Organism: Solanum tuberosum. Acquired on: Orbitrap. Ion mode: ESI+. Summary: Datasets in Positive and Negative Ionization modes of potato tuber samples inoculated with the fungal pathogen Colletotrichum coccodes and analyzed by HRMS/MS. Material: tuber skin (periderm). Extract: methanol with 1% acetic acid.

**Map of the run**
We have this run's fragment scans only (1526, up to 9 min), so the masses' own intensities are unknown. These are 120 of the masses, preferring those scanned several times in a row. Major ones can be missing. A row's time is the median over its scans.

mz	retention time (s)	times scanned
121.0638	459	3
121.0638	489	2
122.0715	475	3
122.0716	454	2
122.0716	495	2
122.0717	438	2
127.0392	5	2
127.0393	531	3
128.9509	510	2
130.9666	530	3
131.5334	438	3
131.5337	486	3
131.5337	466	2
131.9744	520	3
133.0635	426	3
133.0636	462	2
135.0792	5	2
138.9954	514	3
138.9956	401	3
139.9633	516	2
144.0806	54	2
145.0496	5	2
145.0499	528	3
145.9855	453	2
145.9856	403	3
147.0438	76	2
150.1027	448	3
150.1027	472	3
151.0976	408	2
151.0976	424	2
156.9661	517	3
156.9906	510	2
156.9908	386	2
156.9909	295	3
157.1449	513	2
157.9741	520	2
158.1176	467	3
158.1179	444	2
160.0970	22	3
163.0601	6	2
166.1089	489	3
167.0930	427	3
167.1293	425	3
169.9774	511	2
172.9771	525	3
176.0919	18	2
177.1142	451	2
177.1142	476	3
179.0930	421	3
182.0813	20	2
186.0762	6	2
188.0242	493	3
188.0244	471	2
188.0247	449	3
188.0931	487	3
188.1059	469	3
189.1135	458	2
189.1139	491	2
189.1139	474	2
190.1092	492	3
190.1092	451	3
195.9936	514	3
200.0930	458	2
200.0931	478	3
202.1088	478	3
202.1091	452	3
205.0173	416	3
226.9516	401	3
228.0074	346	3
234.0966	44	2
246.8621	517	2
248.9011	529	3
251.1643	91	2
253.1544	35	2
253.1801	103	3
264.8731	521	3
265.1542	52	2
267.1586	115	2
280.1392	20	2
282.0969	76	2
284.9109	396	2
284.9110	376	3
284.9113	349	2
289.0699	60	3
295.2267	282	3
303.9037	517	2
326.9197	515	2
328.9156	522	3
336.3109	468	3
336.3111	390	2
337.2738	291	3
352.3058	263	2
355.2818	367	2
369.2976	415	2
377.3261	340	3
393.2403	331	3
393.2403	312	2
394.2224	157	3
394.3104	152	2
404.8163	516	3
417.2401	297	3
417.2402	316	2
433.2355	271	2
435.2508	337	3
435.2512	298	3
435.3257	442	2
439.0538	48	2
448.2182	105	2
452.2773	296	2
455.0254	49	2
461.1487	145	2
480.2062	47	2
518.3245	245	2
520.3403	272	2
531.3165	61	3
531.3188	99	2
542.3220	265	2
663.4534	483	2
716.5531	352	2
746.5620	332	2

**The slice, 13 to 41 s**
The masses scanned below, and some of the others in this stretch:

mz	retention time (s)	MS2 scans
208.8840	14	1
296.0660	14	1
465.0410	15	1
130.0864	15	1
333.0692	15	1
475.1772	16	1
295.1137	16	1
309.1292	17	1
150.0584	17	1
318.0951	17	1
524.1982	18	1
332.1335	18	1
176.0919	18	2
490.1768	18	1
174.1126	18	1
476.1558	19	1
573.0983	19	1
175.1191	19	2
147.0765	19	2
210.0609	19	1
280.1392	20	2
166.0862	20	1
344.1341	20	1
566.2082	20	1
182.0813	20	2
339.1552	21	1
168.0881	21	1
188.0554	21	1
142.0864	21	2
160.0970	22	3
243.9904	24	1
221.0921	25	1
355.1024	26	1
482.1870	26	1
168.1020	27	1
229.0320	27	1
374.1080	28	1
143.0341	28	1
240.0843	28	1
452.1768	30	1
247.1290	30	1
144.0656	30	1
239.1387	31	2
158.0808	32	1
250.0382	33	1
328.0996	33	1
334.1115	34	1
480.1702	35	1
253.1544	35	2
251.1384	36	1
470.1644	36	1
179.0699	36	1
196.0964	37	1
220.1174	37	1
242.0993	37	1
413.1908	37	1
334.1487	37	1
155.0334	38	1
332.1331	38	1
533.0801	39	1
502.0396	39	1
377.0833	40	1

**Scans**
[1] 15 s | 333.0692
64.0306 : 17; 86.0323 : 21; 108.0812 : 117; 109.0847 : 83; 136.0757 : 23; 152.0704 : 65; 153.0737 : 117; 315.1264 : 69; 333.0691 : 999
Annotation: Composition C10H18KN2O8+; not identified further. Another ion of the same compound would help confirm this.

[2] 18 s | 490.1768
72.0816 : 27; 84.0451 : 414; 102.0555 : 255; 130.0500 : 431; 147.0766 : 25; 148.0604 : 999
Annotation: Reads as magnesium adduct ion (MgC17H30N4O11+).

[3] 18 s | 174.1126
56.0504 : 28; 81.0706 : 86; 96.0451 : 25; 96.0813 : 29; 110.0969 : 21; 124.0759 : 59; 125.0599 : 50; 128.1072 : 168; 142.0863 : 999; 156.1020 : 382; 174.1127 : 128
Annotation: Ion C8H16NO3+, likely [M+H]+ of C8H15NO3; structure open.
Peak assignments:
  81.0706: C6H9+
  124.0759: C7H10NO+
  125.0599: C7H9O2+
  128.1072: C7H14NO+
  142.0863: C7H12NO2+
  156.1020: C8H14NO2+
  174.1127: precursor

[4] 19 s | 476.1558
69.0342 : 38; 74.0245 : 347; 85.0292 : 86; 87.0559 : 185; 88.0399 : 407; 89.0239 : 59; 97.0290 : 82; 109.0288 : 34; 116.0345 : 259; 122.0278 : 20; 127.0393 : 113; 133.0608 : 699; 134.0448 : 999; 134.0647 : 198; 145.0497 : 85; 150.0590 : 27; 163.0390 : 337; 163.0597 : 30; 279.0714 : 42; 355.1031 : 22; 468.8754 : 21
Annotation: By mass alone: 116.0345 C4H6NO3+, 97.0290 C5H5O2+, 89.0239 C3H5O3+, 88.0399 C3H6NO2+, 87.0559 C3H7N2O+, 85.0292 C4H5O2+, 74.0245 C2H4NO2+.

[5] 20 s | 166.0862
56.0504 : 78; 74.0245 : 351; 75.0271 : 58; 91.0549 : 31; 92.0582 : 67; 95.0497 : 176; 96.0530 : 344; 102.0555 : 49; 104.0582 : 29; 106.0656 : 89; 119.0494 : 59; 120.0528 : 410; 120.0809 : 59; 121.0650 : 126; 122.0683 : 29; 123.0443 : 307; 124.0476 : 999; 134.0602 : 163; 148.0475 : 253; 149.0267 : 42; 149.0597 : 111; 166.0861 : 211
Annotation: Composition C9H12NO2+; not identified further. Much of the strong signal is not assigned to this ion.

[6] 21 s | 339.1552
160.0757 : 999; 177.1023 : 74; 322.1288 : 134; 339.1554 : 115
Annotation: Composition C16H23N2O6+; not identified further.
Peak assignments:
  160.0757: C10H10NO+
  177.1023: C10H13N2O+
  322.1288: C16H20NO6+
  339.1554: precursor

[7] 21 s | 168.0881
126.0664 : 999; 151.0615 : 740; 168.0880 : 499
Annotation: Ion C6H10N5O+, likely [M+H]+ of C6H9N5O; structure open. Likely class: Diazines.
Peak assignments:
  126.0664: C5H8N3O+
  151.0615: C6H7N4O+
  168.0880: precursor

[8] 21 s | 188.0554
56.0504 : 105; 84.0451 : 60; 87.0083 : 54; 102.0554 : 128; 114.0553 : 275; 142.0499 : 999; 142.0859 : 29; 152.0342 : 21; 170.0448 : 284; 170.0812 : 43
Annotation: Composition C7H10NO5+; not identified further. Likely class: Carboxylic acids and derivatives.
Structure candidates for C7H9NO5 [M+H]+, most likely first:
  Macpca, O=C(O)CC(=O)NC1(C(=O)O)CC1: 0.22
  not listed: 0.78
Peak assignments:
  56.0504: C3H6N+
  84.0451: C4H6NO+
  87.0083: C3H3O3+
  102.0554: C4H8NO2+
  114.0553: C5H8NO2+
  142.0499: C6H8NO3+
  170.0448: C7H8NO4+

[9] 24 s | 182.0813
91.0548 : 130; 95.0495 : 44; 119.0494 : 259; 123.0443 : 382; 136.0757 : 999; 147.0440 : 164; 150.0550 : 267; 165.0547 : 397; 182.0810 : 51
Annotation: Composition C9H12NO3+; not identified further. Likely class: Carboxylic acids and derivatives.
Peak assignments:
  91.0548: C7H7+
  95.0495: C6H7O+
  119.0494: C8H7O+
  123.0443: C7H7O2+
  136.0757: C8H10NO+
  147.0440: C9H7O2+
  150.0550: C8H8NO2+
  165.0547: C9H9O3+
  182.0810: precursor

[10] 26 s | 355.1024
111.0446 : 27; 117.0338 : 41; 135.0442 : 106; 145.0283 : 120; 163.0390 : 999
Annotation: C16H18O9, seen as [M+H]+. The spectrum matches Chlorogenic Acid, O=C(C=Cc1ccc(O)c(O)c1)OC1CC(O)(C(=O)O)CC(O)C1O (MSI level 2). The isomer Cryptochlorogenic acid (O=C(C=Cc1ccc(O)c(O)c1)OC1C(O)CC(O)(C(=O)O)CC1O) fits about as well. (Organic oxygen compounds / Organooxygen compounds).
Peak assignments:
  117.0338: C8H5O+
  135.0442: C8H7O2+
  145.0283: C9H5O2+
  163.0390: C9H7O3+

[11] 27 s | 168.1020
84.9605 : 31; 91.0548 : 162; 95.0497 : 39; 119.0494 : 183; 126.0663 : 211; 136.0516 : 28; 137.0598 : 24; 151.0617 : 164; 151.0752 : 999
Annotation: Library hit: 3-methoxytyramine; C9H13NO2; [M+H]+; COc1cc(CCN)ccc1O. (Phenols).
Peak assignments:
  91.0548: C7H7+ benzyl/tropylium
  95.0497: C6H7O+
  119.0494: C8H7O+
  137.0598: C8H9O2+
  151.0752: C9H11O2+

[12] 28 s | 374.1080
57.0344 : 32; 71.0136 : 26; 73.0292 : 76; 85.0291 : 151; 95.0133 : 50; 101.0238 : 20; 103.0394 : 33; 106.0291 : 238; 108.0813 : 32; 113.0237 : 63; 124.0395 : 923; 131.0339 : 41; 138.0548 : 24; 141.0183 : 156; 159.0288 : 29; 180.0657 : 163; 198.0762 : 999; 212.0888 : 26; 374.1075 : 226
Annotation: Ion C15H20NO10+, likely [M+H]+ of C15H19NO10; structure open. Likely class: Organooxygen compounds.
Structure candidates for C15H19NO10 [M+H]+, most likely first:
  O=C(OCC(O)COC1OC(C(=O)O)C(O)C(O)C1O)c1cccnc1 (in silico): 0.15
  O=C(OCC(CO)OC1OC(C(=O)O)C(O)C(O)C1O)c1cccnc1 (in silico): 0.06
  not listed: 0.79
Peak assignments:
  73.0292: C3H5O2+
  85.0291: C4H5O2+
  95.0133: C5H3O2+
  106.0291: C6H4NO+
  113.0237: C5H5O3+
  124.0395: C6H6NO2+
  131.0339: C5H7O4+
  141.0183: C6H5O4+
  180.0657: C9H10NO3+
  198.0762: C9H12NO4+
  374.1075: precursor

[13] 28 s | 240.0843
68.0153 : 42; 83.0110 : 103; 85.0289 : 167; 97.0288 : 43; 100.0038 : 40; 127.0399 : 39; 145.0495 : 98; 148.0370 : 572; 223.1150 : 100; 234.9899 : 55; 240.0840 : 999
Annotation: By mass alone: 127.0399 C6H7O3+, 100.0038 C3H2NO3+, 97.0288 C5H5O2+, 85.0289 C4H5O2+. Tentative formulas, best first: C9H15NNaO5+ 0.08.

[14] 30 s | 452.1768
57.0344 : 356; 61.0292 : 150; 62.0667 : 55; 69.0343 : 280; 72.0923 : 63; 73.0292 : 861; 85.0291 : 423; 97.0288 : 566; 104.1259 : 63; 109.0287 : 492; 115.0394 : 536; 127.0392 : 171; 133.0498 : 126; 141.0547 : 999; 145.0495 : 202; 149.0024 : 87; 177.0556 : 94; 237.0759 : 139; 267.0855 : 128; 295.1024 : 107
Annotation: Ion C18H30NO12+, likely [M+NH4]+ of C18H26O12; structure open. Likely class: Organooxygen compounds.
Peak assignments:
  57.0344: C3H5O+
  61.0292: C2H5O2+
  69.0343: C4H5O+
  73.0292: C3H5O2+
  85.0291: C4H5O2+
  97.0288: C5H5O2+
  109.0287: C6H5O2+
  115.0394: C5H7O3+
  127.0392: C6H7O3+
  133.0498: C5H9O4+
  141.0547: C7H9O3+
  145.0495: C6H9O4+
  177.0556: C10H9O3+
  237.0759: C12H13O5+
  295.1024: C11H19O9+

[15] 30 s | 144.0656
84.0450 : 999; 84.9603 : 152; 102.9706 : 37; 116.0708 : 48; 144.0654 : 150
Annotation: Composition C6H10NO3+; not identified further. Likely class: Carboxylic acids and derivatives.
Structure candidates, most likely first:
  Methyl L-pyroglutamate, COC(=O)C1CCC(O)=N1 as [M+H]+: 0.37
  Glutamic acid gamma methyl ester, COC(=O)CCC(N)C(=O)O as [M+H-H2O]+: 0.05
  methyl glutamate, COC(=O)C(N)CCC(=O)O as [M+H-H2O]+: 0.04
  not listed: 0.54
Peak assignments:
  84.0450: C4H6NO+
  116.0708: C5H10NO2+
  144.0654: precursor

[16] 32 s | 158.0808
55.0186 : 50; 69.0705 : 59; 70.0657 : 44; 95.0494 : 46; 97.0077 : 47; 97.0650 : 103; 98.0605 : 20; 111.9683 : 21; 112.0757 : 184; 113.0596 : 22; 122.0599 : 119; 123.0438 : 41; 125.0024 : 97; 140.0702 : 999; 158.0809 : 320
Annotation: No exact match. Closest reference: swainsonine, OC1CN2CCCC(O)C2C1O ([M+H]+ 174.1125), shifted by -16.0313 (-CH4). Formula C7H11NO3, [M+H]+. The scaffold is a hypothesis.
Peak assignments:
  55.0186: C3H3O+
  69.0705: C5H9+
  70.0657: C4H8N+
  95.0494: C6H7O+
  97.0650: C6H9O+
  112.0757: C6H10NO+
  122.0599: C7H8NO+
  140.0702: C7H10NO2+
  158.0809: precursor

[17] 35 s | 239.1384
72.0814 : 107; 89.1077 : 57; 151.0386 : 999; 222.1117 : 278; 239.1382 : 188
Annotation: Ion C12H19N2O3+, likely [M+H]+ of C12H18N2O3; structure open.
Structure candidates for C12H18N2O3 [M+H]+, most likely first:
  COc1cc(C(=O)NCCCCN)ccc1O (in silico): 0.21
  not listed: 0.79
Peak assignments:
  72.0814: C4H10N+
  89.1077: C4H13N2+
  151.0386: C8H7O3+
  222.1117: C12H16NO3+
  239.1382: precursor

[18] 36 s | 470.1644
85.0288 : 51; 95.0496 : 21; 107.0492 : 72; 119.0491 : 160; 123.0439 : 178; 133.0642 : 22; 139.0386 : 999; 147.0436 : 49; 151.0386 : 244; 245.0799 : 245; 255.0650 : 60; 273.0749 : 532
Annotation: Ion C21H28NO11+, likely [M+NH4]+ of C21H24O11; structure open.
Peak assignments:
  85.0288: C4H5O2+
  107.0492: C7H7O+
  119.0491: C8H7O+
  123.0439: C7H7O2+
  139.0386: C7H7O3+
  147.0436: C9H7O2+
  151.0386: C8H7O3+
  245.0799: C14H13O4+
  255.0650: C15H11O4+
  273.0749: C15H13O5+

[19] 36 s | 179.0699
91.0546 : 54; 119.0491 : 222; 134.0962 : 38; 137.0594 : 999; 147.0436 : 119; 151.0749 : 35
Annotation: Composition C10H11O3+; not identified further.
Peak assignments:
  91.0546: C7H7+
  119.0491: C8H7O+
  137.0594: C8H9O2+
  147.0436: C9H7O2+

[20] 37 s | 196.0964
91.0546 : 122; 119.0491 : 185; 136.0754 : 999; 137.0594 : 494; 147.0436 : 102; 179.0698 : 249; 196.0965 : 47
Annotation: Level 2: Tyrosine methyl ester | C10H13NO3 | [M+H]+ | COC(=O)C(N)Cc1ccc(O)cc1. Class: Organic acids and derivatives / Carboxylic acids and derivatives.
Peak assignments:
  91.0546: C7H7+ benzyl/tropylium
  119.0491: C8H7O+
  136.0754: C8H10NO+ tyrosine immonium
  137.0594: C8H9O2+
  147.0436: C9H7O2+
  179.0698: C10H11O3+
  196.0965: precursor

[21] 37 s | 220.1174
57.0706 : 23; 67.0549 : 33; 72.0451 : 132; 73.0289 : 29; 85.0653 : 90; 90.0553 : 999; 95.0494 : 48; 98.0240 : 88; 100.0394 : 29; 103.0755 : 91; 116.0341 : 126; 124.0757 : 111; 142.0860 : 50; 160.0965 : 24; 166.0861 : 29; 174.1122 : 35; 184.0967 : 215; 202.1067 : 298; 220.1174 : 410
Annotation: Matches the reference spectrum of pantothenic acid. Formula C9H17NO5, ion [M+H]+, structure CC(C)(CO)C(O)C(=O)NCCC(=O)O. (Organic oxygen compounds / Organooxygen compounds).
Peak assignments:
  57.0706: C4H9+
  67.0549: C5H7+
  72.0451: C3H6NO+
  73.0289: C3H5O2+
  85.0653: C5H9O+
  90.0553: C3H8NO2+
  95.0494: C6H7O+
  98.0240: C4H4NO2+
  100.0394: C4H6NO2+
  103.0755: C5H11O2+ (*C(O)C(C)(C)CO)
  116.0341: C4H6NO3+ (*C(=O)NCCC(=O)O)
  124.0757: C7H10NO+
  142.0860: C7H12NO2+
  160.0965: C7H14NO3+ (*CNC(=O)C(O)C(C)(C)CO)
  166.0861: C9H12NO2+
  174.1122: C8H16NO3+
  184.0967: C9H14NO3+
  202.1067: C9H16NO4+
  220.1174: precursor

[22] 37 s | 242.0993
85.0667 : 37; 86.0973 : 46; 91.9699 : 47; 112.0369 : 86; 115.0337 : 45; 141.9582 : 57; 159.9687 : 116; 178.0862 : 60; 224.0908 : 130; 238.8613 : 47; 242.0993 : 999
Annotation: Elutes with scan 21, and together they fit one molecule, C9H17NO5, as [M+H]+ there and [M+Na]+ here. The ion is then C9H17NNaO5+.

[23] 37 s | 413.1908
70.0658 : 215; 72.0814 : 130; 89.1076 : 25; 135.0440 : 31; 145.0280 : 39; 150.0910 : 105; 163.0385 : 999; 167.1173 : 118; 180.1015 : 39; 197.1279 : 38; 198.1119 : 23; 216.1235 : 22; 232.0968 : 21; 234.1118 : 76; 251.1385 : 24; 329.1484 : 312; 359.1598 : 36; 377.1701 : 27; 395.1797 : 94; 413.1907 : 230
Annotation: Ion C19H29N2O8+, likely [M+H]+ of C19H28N2O8; structure open.
Structure candidates for C19H28N2O8 [M+H]+, most likely first:
  O=C(C=Cc1ccc(O)c(O)c1)NCCCCNCC(=O)C(O)C(O)C(O)CO (in silico): 0.17
  not listed: 0.83
Peak assignments:
  70.0658: C4H8N+
  72.0814: C4H10N+
  150.0910: C9H12NO+
  163.0385: C9H7O3+
  167.1173: C9H15N2O+
  234.1118: C13H16NO3+
  329.1484: C18H21N2O4+
  395.1797: C19H27N2O7+
  413.1907: precursor

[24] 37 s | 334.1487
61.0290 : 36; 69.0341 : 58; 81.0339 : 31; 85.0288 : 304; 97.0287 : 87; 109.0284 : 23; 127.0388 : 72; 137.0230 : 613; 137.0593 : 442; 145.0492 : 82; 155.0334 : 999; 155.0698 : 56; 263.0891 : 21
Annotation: Ion C14H24NO8+, likely [M+NH4]+ of C14H20O8; structure open. Likely class: Organooxygen compounds.
Structure candidates for C14H20O8 [M+NH4]+, most likely first:
  vanilloloside, COc1cc(CO)ccc1OC1OC(CO)C(O)C(O)C1O: 0.16
  not listed: 0.84
Peak assignments:
  69.0341: C4H5O+
  85.0288: C4H5O2+
  97.0287: C5H5O2+
  127.0388: C6H7O3+
  137.0230: C7H5O3+
  137.0593: C8H9O2+
  145.0492: C6H9O4+
  155.0334: C7H7O4+
  155.0698: C8H11O3+

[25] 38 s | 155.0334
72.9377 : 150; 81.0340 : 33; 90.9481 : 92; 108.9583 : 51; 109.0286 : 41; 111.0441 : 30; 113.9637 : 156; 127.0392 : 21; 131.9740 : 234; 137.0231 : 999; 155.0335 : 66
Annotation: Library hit: 2,5-dihydroxybenzoic acid; C7H6O4; [M+H]+; O=C(O)c1cc(O)ccc1O. (Benzenoids / Benzene and substituted derivatives).
Peak assignments:
  81.0340: C5H5O+
  109.0286: C6H5O2+
  111.0441: C6H7O2+
  127.0392: C6H7O3+
  137.0231: C7H5O3+
  155.0335: precursor

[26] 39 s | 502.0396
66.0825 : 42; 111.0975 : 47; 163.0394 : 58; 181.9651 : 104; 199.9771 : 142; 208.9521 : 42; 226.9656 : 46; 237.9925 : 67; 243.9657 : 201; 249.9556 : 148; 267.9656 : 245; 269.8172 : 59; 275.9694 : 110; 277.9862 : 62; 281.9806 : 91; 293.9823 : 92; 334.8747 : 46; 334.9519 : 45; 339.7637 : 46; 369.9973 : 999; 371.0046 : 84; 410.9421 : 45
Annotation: Reads as inorganic or metal-containing ion.

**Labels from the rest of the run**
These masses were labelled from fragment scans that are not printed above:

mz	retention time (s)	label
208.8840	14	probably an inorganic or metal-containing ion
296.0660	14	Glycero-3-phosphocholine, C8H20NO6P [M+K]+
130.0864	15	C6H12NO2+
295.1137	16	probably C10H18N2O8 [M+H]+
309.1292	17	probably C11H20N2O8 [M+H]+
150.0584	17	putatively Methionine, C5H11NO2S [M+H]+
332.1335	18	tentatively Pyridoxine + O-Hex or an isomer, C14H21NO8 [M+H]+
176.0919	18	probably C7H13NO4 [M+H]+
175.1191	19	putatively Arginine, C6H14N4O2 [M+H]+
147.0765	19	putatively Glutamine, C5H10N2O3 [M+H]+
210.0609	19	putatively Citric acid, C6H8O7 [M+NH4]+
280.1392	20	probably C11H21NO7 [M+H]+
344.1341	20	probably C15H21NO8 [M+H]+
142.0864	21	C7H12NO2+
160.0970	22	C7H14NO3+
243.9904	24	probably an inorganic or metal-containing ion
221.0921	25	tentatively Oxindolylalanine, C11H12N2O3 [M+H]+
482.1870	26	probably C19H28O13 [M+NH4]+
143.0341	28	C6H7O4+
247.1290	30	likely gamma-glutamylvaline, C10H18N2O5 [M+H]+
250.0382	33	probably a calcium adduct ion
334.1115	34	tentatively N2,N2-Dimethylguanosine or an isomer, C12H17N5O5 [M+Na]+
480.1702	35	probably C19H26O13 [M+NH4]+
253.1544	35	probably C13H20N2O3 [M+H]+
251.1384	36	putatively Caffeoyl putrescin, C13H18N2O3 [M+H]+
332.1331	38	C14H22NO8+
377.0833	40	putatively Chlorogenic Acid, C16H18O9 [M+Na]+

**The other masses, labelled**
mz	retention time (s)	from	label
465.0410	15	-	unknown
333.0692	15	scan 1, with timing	probably [M+K]+ of the molecule that gives 295.1137 (C10H18N2O8)
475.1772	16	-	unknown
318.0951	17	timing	probably [M+K]+ of the molecule that gives 280.1392 (C11H21NO7)
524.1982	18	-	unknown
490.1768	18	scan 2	probably a magnesium adduct ion
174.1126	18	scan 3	probably C8H15NO3 [M+H]+
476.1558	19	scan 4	unknown
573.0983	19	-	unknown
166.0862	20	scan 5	probably C9H12NO2+ (the spectrum may be mixed)
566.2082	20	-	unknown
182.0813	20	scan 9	C9H12NO3+
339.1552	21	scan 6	C16H23N2O6+
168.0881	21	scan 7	probably C6H9N5O [M+H]+
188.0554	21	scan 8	C7H10NO5+
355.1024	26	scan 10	putatively Chlorogenic Acid or an isomer, C16H18O9 [M+H]+
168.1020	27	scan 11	putatively 3-methoxytyramine, C9H13NO2 [M+H]+
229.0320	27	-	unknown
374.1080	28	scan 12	probably C15H19NO10 [M+H]+
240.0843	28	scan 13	unknown
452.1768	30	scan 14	probably C18H26O12 [M+NH4]+
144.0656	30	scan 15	C6H10NO3+
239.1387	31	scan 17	probably C12H18N2O3 [M+H]+
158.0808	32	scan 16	probably C7H11NO3 [M+H]+
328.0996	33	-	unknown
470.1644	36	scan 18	probably C21H24O11 [M+NH4]+
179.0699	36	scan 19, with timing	probably [M+H-NH3]+ of the molecule that gives 196.0964 (putatively Tyrosine methyl ester)
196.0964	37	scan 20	putatively Tyrosine methyl ester, C10H13NO3 [M+H]+
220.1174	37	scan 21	putatively pantothenic acid, C9H17NO5 [M+H]+
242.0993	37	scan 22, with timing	probably [M+Na]+ of the molecule that gives 220.1174 (putatively pantothenic acid)
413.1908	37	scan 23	probably C19H28N2O8 [M+H]+
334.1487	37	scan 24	probably C14H20O8 [M+NH4]+
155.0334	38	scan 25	putatively 2,5-dihydroxybenzoic acid, C7H6O4 [M+H]+
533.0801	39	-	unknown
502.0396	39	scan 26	probably an inorganic or metal-containing ion

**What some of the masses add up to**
- At 16 s, 2 masses probably come from one molecule, C10H18N2O8: 295.1137 [M+H]+ and 333.0692 [M+K]+.
- At 20 s, 2 masses probably come from one molecule, C11H21NO7: 280.1392 [M+H]+ and 318.0951 [M+K]+.
- At 37 s, 2 masses probably come from one molecule, putatively Tyrosine methyl ester (C10H13NO3): 196.0964 [M+H]+ and 179.0699 [M+H-NH3]+.
- At 37 s, 2 masses probably come from one molecule, putatively pantothenic acid (C9H17NO5): 220.1174 [M+H]+ and 242.0993 [M+Na]+.